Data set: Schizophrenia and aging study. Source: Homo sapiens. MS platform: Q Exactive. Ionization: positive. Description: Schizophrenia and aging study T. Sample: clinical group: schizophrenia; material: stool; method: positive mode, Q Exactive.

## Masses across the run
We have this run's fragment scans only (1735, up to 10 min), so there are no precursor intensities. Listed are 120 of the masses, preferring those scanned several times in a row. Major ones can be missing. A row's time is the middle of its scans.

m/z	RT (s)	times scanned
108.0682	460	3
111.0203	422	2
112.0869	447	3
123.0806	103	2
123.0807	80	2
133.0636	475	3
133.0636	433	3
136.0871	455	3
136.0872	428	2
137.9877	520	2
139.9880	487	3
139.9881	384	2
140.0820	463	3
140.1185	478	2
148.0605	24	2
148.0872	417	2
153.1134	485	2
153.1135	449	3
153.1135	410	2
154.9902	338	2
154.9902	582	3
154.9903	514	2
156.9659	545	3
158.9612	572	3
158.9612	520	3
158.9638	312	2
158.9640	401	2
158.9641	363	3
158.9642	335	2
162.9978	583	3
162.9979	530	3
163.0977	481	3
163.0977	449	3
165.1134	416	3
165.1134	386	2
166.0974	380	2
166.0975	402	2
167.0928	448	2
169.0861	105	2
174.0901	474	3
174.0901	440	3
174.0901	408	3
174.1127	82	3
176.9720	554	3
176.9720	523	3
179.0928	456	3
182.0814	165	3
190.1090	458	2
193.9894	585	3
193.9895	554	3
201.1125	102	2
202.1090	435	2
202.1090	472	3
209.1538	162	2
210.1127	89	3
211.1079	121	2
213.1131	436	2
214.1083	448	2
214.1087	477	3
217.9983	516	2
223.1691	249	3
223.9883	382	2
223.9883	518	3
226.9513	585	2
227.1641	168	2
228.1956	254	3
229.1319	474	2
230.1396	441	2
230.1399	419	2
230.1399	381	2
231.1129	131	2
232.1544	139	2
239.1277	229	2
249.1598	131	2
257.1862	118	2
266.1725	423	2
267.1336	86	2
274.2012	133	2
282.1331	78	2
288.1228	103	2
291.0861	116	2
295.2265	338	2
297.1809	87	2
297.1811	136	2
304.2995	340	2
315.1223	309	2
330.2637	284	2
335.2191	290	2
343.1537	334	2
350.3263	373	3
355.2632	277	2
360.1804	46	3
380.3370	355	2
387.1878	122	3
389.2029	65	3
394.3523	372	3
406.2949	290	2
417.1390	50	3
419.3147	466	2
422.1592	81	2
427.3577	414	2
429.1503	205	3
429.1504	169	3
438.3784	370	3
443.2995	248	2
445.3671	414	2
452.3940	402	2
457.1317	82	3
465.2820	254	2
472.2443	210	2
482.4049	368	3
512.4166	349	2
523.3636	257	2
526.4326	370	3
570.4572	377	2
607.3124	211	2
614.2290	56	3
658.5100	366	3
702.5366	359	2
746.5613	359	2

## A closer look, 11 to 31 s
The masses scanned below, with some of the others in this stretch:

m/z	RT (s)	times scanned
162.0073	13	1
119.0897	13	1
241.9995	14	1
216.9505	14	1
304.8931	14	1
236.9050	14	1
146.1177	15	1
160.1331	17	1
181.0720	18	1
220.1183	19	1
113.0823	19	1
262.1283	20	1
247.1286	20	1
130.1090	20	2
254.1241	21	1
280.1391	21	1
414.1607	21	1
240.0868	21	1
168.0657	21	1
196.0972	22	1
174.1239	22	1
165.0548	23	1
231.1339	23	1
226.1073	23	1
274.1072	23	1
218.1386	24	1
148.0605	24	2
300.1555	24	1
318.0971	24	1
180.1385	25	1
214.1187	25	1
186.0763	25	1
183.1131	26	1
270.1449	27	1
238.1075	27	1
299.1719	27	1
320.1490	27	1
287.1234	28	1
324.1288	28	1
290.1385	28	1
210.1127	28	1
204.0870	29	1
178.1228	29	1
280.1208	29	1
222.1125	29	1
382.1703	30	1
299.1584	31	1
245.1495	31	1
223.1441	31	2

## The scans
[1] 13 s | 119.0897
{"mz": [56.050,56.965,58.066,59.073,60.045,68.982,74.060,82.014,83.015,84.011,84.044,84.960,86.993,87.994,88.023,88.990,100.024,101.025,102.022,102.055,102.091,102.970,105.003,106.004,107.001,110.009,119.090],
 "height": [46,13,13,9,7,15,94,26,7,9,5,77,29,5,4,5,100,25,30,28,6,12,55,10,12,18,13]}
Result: The ion is C5H12NO2+. The selected precursor is its M+1 isotope peak.

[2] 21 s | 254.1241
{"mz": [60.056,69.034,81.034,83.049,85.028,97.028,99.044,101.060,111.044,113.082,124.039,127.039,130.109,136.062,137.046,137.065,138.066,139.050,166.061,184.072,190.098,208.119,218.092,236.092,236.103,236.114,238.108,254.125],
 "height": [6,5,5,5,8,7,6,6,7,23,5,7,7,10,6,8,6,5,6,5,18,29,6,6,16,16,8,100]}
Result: Losses from the precursor: H2O to 236.114, CH2O2 to 208.119. Ranked ion formulas (unconfirmed): C10H16N5O3+ 0.61. If right, neutral C10H15N5O3, [M+H]+. If C10H16N5O3+: peaks explained: 236.114 C10H14N5O2+, 208.119 C9H14N5O+, 184.072 C7H10N3O3+, 166.061 C7H8N3O2+, 139.050 C6H7N2O2+, 138.066 C6H8N3O+, 137.046 C5H5N4O+, 136.062 C5H6N5+, 127.039 C6H7O3+, 124.039 C6H6NO2+, 113.082 C4H9N4+, 111.044 C6H7O2+, 101.060 C5H9O2+, 99.044 C5H7O2+, 97.028 C5H5O2+, 85.028 C4H5O2+, 83.049 C5H7O+, 81.034 C5H5O+, 69.034 C4H5O+.

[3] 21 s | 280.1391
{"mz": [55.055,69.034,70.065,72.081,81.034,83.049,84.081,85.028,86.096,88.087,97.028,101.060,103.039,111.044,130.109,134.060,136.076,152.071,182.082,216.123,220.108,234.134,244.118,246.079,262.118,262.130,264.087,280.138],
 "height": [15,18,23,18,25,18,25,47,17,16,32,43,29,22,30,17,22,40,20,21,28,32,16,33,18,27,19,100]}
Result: Ion formula probably C11H22NO7+.
Candidates, with the chance of each:
CC(C)C(NCC(=O)C(O)C(O)C(O)CO)C(=O)O as [M+H]+ (15%)
CC(C)=CC(=O)OC1OC(CO)C(O)C(O)C1O as [M+NH4]+ (8%)
N-(1-deoxy-fructopyranos-1-yl)-valine betaine, CC(C)C(NCC1(O)OCC(O)C(O)C1O)C(=O)O as [M+H]+ (5%)
not listed (72%)
Peak formulas, by exact mass:
280.138 C11H22NO7+ precursor
244.118 C11H18NO5+ (loss of 2 H2O)
234.134 C10H20NO5+ (loss of CH2O2)
216.123 C10H18NO4+ (loss of CH2O2 + H2O)
182.082 C9H12NO3+
152.071 C8H10NO2+
136.076 C8H10NO+
134.060 C8H8NO+
111.044 C6H7O2+
103.039 C4H7O3+
101.060 C5H9O2+
97.028 C5H5O2+
86.096 C5H12N+
85.028 C4H5O2+
84.081 C5H10N+
83.049 C5H7O+
81.034 C5H5O+
72.081 C4H10N+
70.065 C4H8N+
69.034 C4H5O+
55.055 C4H7+

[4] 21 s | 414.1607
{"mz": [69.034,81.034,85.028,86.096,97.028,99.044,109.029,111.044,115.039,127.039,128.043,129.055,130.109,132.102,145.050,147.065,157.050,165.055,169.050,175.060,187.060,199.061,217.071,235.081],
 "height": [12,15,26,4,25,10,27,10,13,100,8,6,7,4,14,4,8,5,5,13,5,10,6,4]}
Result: Ion C15H28NO12+, likely [M+NH4]+ of C15H24O12; structure open.
Peak formulas, by exact mass:
235.081 C9H15O7+
217.071 C9H13O6+
199.061 C9H11O5+
187.060 C8H11O5+
175.060 C7H11O5+
169.050 C8H9O4+
165.055 C9H9O3+
157.050 C7H9O4+
147.065 C6H11O4+
145.050 C6H9O4+
129.055 C6H9O3+
127.039 C6H7O3+
115.039 C5H7O3+
111.044 C6H7O2+
109.029 C6H5O2+
99.044 C5H7O2+
97.028 C5H5O2+
85.028 C4H5O2+
81.034 C5H5O+
69.034 C4H5O+

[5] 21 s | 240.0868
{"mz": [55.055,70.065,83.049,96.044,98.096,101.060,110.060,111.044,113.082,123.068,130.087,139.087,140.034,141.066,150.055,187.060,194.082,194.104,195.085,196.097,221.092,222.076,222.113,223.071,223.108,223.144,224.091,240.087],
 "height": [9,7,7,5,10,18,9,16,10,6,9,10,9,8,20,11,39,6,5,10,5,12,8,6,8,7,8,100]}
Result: Ion C11H14NO5+, likely [M+H]+ of C11H13NO5; structure open.
Peak formulas, by exact mass:
240.087 C11H14NO5+ precursor
222.076 C11H12NO4+ (loss of H2O)
196.097 C10H14NO3+ (loss of CO2)
194.082 C10H12NO3+ (loss of CH2O2)
187.060 C8H11O5+ (loss of C3H3N)
150.055 C8H8NO2+ (loss of C3H6O3)
140.034 C6H6NO3+
123.068 C7H9NO+•
111.044 C6H7O2+
110.060 C6H8NO+
101.060 C5H9O2+
96.044 C5H6NO+
83.049 C5H7O+
70.065 C4H8N+
55.055 C4H7+

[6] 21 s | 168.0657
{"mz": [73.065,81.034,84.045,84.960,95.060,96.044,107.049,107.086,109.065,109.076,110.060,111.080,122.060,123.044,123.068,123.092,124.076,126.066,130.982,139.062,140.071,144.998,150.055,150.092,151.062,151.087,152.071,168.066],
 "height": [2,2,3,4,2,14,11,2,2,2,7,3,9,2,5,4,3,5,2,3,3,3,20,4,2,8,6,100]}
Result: The ion is C8H10NO3+.
Peak formulas, by exact mass:
168.066 C8H10NO3+ precursor
150.055 C8H8NO2+ (loss of H2O)
140.071 C7H10NO2+ (loss of CO)
124.076 C7H10NO+ (loss of CO2)
123.068 C7H9NO+•
123.044 C7H7O2+ (loss of CH3NO)
122.060 C7H8NO+ (loss of CH2O2)
110.060 C6H8NO+ (loss of C2H2O2)
109.065 C7H9O+ (loss of CHNO2)
107.049 C7H7O+ (loss of CH3NO2)
96.044 C5H6NO+ (loss of C3H4O2)
84.045 C4H6NO+ (loss of C4H4O2)
81.034 C5H5O+ (loss of C3H5NO2)

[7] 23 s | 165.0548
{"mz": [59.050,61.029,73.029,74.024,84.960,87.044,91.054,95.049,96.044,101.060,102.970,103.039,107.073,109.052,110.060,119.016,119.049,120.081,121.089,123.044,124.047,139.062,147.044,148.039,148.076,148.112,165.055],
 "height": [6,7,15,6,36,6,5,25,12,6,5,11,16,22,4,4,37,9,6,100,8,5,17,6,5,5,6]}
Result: The ion is C9H9O3+.
Peak formulas, by exact mass:
165.055 C9H9O3+ precursor
147.044 C9H7O2+ (loss of H2O)
123.044 C7H7O2+ (loss of C2H2O)
119.049 C8H7O+ (loss of CH2O2)
95.049 C6H7O+ (loss of C3H2O2)
91.054 C7H7+ (loss of C2H2O3)
73.029 C3H5O2+ (loss of C6H4O)
61.029 C2H5O2+

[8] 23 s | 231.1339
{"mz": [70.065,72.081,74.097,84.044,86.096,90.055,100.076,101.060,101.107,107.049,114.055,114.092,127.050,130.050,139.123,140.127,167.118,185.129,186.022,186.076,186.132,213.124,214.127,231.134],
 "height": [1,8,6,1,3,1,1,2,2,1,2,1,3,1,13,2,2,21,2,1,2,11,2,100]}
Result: Ion C10H19N2O4+, likely [M+H]+ of C10H18N2O4; structure open. Likely class: Carboxylic acids and derivatives.
Peak formulas, by exact mass:
231.134 C10H19N2O4+ precursor
213.124 C10H17N2O3+ (loss of H2O)
186.076 C8H12NO4+ (loss of C2H7N)
185.129 C9H17N2O2+ (loss of CH2O2)
167.118 C9H15N2O+ (loss of CH2O2 + H2O)
139.123 C8H15N2+ (loss of C2H4O4)
130.050 C5H8NO3+
127.050 C5H7N2O2+
114.092 C6H12NO+
114.055 C5H8NO2+
107.049 C7H7O+
101.107 C5H13N2+
101.060 C5H9O2+
100.076 C5H10NO+
90.055 C3H8NO2+
86.096 C5H12N+
84.044 C4H6NO+
74.097 C4H12N+
72.081 C4H10N+
70.065 C4H8N+

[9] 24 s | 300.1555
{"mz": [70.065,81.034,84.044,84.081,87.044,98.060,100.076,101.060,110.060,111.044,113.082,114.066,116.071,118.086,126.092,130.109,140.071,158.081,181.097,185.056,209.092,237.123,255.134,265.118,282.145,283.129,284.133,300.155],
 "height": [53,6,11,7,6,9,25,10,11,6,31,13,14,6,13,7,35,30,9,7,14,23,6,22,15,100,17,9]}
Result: Ion C13H22N3O5+, likely [M+H]+ of C13H21N3O5; structure open.
Peak formulas, by exact mass:
300.155 C13H22N3O5+ precursor
283.129 C13H19N2O5+ (loss of NH3)
282.145 C13H20N3O4+ (loss of H2O)
265.118 C13H17N2O4+ (loss of H2O + NH3)
255.134 C12H19N2O4+ (loss of CH3NO)
237.123 C12H17N2O3+ (loss of CH5NO2)
209.092 C10H13N2O3+ (loss of C3H9NO2)
185.056 C7H9N2O4+
181.097 C9H13N2O2+
158.081 C7H12NO3+
140.071 C7H10NO2+
126.092 C7H12NO+
118.086 C5H12NO2+
116.071 C5H10NO2+
114.066 C4H8N3O+
111.044 C6H7O2+
110.060 C6H8NO+
101.060 C5H9O2+
100.076 C5H10NO+
98.060 C5H8NO+
87.044 C4H7O2+
84.081 C5H10N+
84.044 C4H6NO+
81.034 C5H5O+
70.065 C4H8N+

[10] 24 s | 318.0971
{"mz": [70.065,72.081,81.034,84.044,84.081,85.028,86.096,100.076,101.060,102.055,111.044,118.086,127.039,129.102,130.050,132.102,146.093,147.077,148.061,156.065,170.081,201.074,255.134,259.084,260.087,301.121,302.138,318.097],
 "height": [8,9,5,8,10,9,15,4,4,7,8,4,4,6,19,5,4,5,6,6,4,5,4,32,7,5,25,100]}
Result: Fragments with one fitting formula: 170.081 C8H12NO3+, 148.061 C5H10NO4+, 147.077 C5H11N2O3+, 146.093 C5H12N3O2+, 132.102 C6H14NO2+, 130.050 C5H8NO3+, 129.102 C6H13N2O+, 127.039 C6H7O3+, 118.086 C5H12NO2+, 111.044 C6H7O2+, 102.055 C4H8NO2+, 101.060 C5H9O2+, 100.076 C5H10NO+, 86.096 C5H12N+, 85.028 C4H5O2+, 84.081 C5H10N+, 84.044 C4H6NO+, 81.034 C5H5O+, 72.081 C4H10N+, 70.065 C4H8N+.

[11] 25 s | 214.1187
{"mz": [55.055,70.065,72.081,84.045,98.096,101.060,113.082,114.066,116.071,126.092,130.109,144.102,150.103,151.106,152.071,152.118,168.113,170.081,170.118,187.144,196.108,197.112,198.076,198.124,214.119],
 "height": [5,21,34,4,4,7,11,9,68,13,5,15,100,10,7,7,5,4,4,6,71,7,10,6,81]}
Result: Ion C9H16N3O3+, likely [M+H]+ of C9H15N3O3; structure open.
Candidates for C9H15N3O3 [M+H]+, with the chance of each:
CC(C)C(NC(=O)C=CC(=N)N)C(=O)O (in silico) (10%)
not listed (90%)
Peak formulas, by exact mass:
214.119 C9H16N3O3+ precursor
196.108 C9H14N3O2+ (loss of H2O)
170.081 C8H12NO3+ (loss of CH4N2)
168.113 C8H14N3O+ (loss of CH2O2)
152.118 C8H14N3+ (loss of CH2O3)
152.071 C8H10NO2+ (loss of CH6N2O)
150.103 C8H12N3+ (loss of CH2O2 + H2O)
144.102 C7H14NO2+ (loss of C2H2N2O)
126.092 C7H12NO+ (loss of C2H4N2O2)
116.071 C5H10NO2+ (loss of C4H6N2O)
114.066 C4H8N3O+
101.060 C5H9O2+
98.096 C6H12N+
84.045 C4H6NO+
72.081 C4H10N+
70.065 C4H8N+
55.055 C4H7+

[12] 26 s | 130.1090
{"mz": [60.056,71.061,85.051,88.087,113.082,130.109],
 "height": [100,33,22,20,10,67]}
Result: Ion C4H12N5+, likely [M+H]+ of C4H11N5; structure open. Likely class: Organonitrogen compounds.
Peak formulas, by exact mass:
130.109 C4H12N5+ precursor
113.082 C4H9N4+ (loss of NH3)
88.087 C3H10N3+ (loss of CH2N2)
71.061 C3H7N2+ (loss of CH5N3)

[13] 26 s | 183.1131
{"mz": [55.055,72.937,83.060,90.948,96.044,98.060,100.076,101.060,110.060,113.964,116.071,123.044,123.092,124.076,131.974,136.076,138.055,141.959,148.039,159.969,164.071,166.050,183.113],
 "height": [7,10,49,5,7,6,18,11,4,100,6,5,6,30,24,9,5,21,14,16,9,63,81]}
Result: Ion formula probably C9H15N2O2+. This spectrum alone may not be enough to confirm it. Much of the strong signal is not assigned to this ion.

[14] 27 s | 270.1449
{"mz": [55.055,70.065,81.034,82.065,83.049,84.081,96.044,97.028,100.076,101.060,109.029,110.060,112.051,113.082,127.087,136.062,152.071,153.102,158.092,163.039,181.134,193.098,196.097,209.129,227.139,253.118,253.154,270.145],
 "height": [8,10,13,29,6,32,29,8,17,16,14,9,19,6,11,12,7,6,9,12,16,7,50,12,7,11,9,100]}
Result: Ion formula probably C12H20N3O4+.
Peak formulas, by exact mass:
270.145 C12H20N3O4+ precursor
253.118 C12H17N2O4+ (loss of NH3)
227.139 C11H19N2O3+ (loss of HNCO)
209.129 C11H17N2O2+ (loss of CH3NO2)
196.097 C10H14NO3+ (loss of C2H6N2O)
193.098 C10H13N2O2+ (loss of C2H7NO2)
181.134 C10H17N2O+ (loss of C2H3NO3)
163.039 C9H7O3+
158.092 C6H12N3O2+
153.102 C8H13N2O+
152.071 C8H10NO2+
127.087 C6H11N2O+
112.051 C4H6N3O+
110.060 C6H8NO+
109.029 C6H5O2+
101.060 C5H9O2+
100.076 C5H10NO+
97.028 C5H5O2+
96.044 C5H6NO+
84.081 C5H10N+
83.049 C5H7O+
82.065 C5H8N+
81.034 C5H5O+
70.065 C4H8N+
55.055 C4H7+

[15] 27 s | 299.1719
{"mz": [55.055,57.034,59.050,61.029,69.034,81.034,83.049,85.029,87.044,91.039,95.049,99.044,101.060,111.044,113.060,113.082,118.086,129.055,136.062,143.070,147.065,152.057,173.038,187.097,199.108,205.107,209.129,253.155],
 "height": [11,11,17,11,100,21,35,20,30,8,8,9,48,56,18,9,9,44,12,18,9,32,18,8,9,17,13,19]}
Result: Ion formula probably C12H27O8+.
Peak formulas, by exact mass:
205.107 C9H17O5+
187.097 C9H15O4+
147.065 C6H11O4+
143.070 C7H11O3+
129.055 C6H9O3+
113.060 C6H9O2+
111.044 C6H7O2+
101.060 C5H9O2+
99.044 C5H7O2+
95.049 C6H7O+
91.039 C3H7O3+
87.044 C4H7O2+
85.029 C4H5O2+
83.049 C5H7O+
81.034 C5H5O+
69.034 C4H5O+
61.029 C2H5O2+
59.050 C3H7O+
57.034 C3H5O+
55.055 C4H7+

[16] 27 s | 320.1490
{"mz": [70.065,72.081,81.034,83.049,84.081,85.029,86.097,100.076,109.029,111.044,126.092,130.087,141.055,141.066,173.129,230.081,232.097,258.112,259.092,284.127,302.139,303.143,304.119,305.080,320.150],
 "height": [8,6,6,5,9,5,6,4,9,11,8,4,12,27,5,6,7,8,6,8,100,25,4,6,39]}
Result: Ion formula probably C17H22NO5+.
Candidates for C17H21NO5 [M+H]+, with the chance of each:
1-Epideacetylbowdensine, COc1c2c(cc3c1OCO3)C13CCN(C2)C1CCC(O)C3O (14%)
COc1cc2c(cc1O)C1C(O)C(OC)C=C3CC[N+]([O-])(C2)C31 (3%)
not listed (83%)
Peak formulas, by exact mass:
320.150 C17H22NO5+ precursor
304.119 C16H18NO5+ (loss of CH4)
302.139 C17H20NO4+ (loss of H2O)
284.127 C17H18NO3+ (loss of 2 H2O)
258.112 C15H16NO3+ (loss of C2H6O2)
232.097 C13H14NO3+ (loss of C4H8O2)
230.081 C13H12NO3+ (loss of C4H10O2)
141.055 C7H9O3+
130.087 C6H12NO2+
126.092 C7H12NO+
111.044 C6H7O2+
109.029 C6H5O2+
100.076 C5H10NO+
86.097 C5H12N+
85.029 C4H5O2+
84.081 C5H10N+
83.049 C5H7O+
81.034 C5H5O+
72.081 C4H10N+
70.065 C4H8N+

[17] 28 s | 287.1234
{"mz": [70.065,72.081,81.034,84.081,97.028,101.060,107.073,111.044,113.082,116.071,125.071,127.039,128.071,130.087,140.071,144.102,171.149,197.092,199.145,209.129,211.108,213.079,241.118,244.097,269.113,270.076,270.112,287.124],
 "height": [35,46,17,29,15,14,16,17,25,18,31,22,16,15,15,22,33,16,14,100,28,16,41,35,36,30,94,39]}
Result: Ion formula probably C12H19N2O6+.
Peak formulas, by exact mass:
287.124 C12H19N2O6+ precursor
269.113 C12H17N2O5+ (loss of H2O)
241.118 C11H17N2O4+ (loss of CH2O2)
211.108 C10H15N2O3+ (loss of C2H4O3)
209.129 C11H17N2O2+ (loss of CH2O4)
199.145 C10H19N2O2+ (loss of C2O4)
197.092 C9H13N2O3+ (loss of C3H6O3)
171.149 C9H19N2O+
144.102 C7H14NO2+
140.071 C7H10NO2+
130.087 C6H12NO2+
128.071 C6H10NO2+
127.039 C6H7O3+
125.071 C6H9N2O+
116.071 C5H10NO2+
111.044 C6H7O2+
107.073 C7H9N+•
101.060 C5H9O2+
97.028 C5H5O2+
84.081 C5H10N+
81.034 C5H5O+
72.081 C4H10N+
70.065 C4H8N+

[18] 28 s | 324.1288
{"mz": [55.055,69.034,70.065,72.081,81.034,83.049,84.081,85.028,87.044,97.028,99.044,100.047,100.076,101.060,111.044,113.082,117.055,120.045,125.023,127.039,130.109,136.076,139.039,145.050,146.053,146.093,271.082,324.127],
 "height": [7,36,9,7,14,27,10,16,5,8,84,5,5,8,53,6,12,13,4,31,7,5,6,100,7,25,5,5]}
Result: Ion C12H22NO9+, likely [M+NH4]+ of C12H18O9; structure open. A better scan would help confirm this.
Peak formulas, by exact mass:
324.127 C12H22NO9+ precursor
271.082 C12H15O7+ (loss of 2 H2O + NH3)
145.050 C6H9O4+
139.039 C7H7O3+
127.039 C6H7O3+
125.023 C6H5O3+
117.055 C5H9O3+
111.044 C6H7O2+
101.060 C5H9O2+
99.044 C5H7O2+
97.028 C5H5O2+
87.044 C4H7O2+
85.028 C4H5O2+
83.049 C5H7O+
81.034 C5H5O+
69.034 C4H5O+
55.055 C4H7+

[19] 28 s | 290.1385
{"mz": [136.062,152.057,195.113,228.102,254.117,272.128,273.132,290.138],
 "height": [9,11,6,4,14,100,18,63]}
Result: Ion C16H20NO4+, likely [M+H]+ of C16H19NO4; structure open.
Candidates for C16H19NO4 [M+H]+, with the chance of each:
Dihydrolycorine, OC1CC2CCN3Cc4cc5c(cc4C(C1O)C23)OCO5 (13%)
OC1CCC2N3CCC2(c2cc4c(cc2C3)OCO4)C1O (4%)
not listed (83%)
Peak formulas, by exact mass:
290.138 C16H20NO4+ precursor
272.128 C16H18NO3+ (loss of H2O)
254.117 C16H16NO2+ (loss of 2 H2O)
228.102 C14H14NO2+ (loss of C2H6O2)

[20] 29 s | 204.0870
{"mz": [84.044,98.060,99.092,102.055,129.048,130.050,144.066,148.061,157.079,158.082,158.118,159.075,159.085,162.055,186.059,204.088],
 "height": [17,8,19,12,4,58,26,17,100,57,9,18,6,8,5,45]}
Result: Ion C8H14NO5+, likely [M+H]+ of C8H13NO5; structure open. Likely class: Carboxylic acids and derivatives.
Candidates for C8H13NO5 [M+H]+, with the chance of each:
2-(2-oxopropylamino)pentanedioic acid, CC(=O)CNC(CCC(=O)O)C(=O)O (9%)
4-acetamido-5-methoxy-5-oxopentanoic acid, COC(=O)C(CCC(=O)O)NC(C)=O (9%)
2-(propanoylamino)pentanedioic acid, CCC(=O)NC(CCC(=O)O)C(=O)O (5%)
not listed (77%)
Peak formulas, by exact mass:
204.088 C8H14NO5+ precursor
158.082 C7H12NO3+ (loss of CH2O2)
148.061 C5H10NO4+ (loss of C3H4O)
144.066 C6H10NO3+ (loss of C2H4O2)
130.050 C5H8NO3+ (loss of C3H6O2)
102.055 C4H8NO2+
98.060 C5H8NO+
84.044 C4H6NO+

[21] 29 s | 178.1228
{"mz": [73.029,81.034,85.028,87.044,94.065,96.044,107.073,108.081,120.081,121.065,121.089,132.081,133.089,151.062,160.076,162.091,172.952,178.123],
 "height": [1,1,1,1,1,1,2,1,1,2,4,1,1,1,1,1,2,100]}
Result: The ion is C11H16NO+.
Peak formulas, by exact mass:
178.123 C11H16NO+ precursor
162.091 C10H12NO+ (loss of CH4)
132.081 C9H10N+ (loss of C2H6O)
121.089 C8H11N+•
121.065 C8H9O+ (loss of C3H7N)
120.081 C8H10N+ (loss of C3H6O)
108.081 C7H10N+ (loss of C4H6O)
107.073 C7H9N+•
96.044 C5H6NO+ (loss of C6H10)
94.065 C6H8N+ (loss of C5H8O)
81.034 C5H5O+ (loss of C6H11N)

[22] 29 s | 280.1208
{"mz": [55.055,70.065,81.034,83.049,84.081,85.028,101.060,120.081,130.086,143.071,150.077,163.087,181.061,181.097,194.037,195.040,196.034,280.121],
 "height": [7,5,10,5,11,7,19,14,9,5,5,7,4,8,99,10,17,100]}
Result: Ion formula probably C14H19ClN3O+.
Peak formulas, by exact mass:
280.121 C14H19ClN3O+ precursor
194.037 C10H9ClNO+ (loss of C4H10N2)
163.087 C9H11N2O+
120.081 C8H10N+
84.081 C5H10N+
83.049 C5H7O+
81.034 C5H5O+
70.065 C4H8N+
55.055 C4H7+

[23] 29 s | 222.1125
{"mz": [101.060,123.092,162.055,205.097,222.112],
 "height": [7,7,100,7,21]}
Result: The ion is C12H16NO3+.
Peak formulas, by exact mass:
222.112 C12H16NO3+ precursor
162.055 C9H8NO2+ (loss of C3H8O)
101.060 C5H9O2+

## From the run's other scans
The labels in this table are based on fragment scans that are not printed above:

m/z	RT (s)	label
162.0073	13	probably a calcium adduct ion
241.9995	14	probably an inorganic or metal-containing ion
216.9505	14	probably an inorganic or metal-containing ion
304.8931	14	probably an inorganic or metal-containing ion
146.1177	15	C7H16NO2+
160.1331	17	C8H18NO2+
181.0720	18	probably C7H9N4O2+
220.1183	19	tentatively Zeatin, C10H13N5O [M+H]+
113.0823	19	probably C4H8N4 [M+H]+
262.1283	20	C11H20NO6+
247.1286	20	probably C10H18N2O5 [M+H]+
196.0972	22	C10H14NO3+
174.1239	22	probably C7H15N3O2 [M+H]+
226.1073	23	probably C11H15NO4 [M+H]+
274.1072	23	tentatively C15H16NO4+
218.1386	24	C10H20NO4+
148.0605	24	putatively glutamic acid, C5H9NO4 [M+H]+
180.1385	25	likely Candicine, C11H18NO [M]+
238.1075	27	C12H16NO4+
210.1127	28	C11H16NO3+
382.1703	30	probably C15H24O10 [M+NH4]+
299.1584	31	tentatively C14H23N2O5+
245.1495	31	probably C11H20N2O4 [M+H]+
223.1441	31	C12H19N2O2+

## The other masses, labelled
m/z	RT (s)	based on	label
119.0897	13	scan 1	perhaps an isotope peak of C5H12NO2+
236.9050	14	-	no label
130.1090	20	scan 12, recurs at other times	probably C4H11N5 [M+H]+ (perhaps background, or a peak's tail)
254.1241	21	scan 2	no label
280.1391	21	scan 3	tentatively C11H22NO7+
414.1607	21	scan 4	probably C15H24O12 [M+NH4]+
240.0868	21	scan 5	probably C11H13NO5 [M+H]+
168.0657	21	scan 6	C8H10NO3+
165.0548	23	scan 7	C9H9O3+
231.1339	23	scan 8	probably C10H18N2O4 [M+H]+
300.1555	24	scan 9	probably C13H21N3O5 [M+H]+
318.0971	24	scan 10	no label
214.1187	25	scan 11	probably C9H15N3O3 [M+H]+
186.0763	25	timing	probably [M+H-H2O]+ of the molecule that gives 204.0870 (C8H13NO5)
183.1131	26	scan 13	tentatively C9H15N2O2+ (the spectrum may be mixed)
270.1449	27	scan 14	tentatively C12H20N3O4+
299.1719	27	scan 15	tentatively C12H27O8+
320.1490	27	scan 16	tentatively C17H22NO5+
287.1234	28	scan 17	tentatively C12H19N2O6+
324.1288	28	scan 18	probably C12H18O9 [M+NH4]+
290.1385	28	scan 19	probably C16H19NO4 [M+H]+
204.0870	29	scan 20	probably C8H13NO5 [M+H]+
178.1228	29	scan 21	C11H16NO+
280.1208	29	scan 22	tentatively C14H19ClN3O+
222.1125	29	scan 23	C12H16NO3+

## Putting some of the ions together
- At 29 s, 2 masses probably come from one molecule, C8H13NO5: 204.0870 [M+H]+ and 186.0763 [M+H-H2O]+.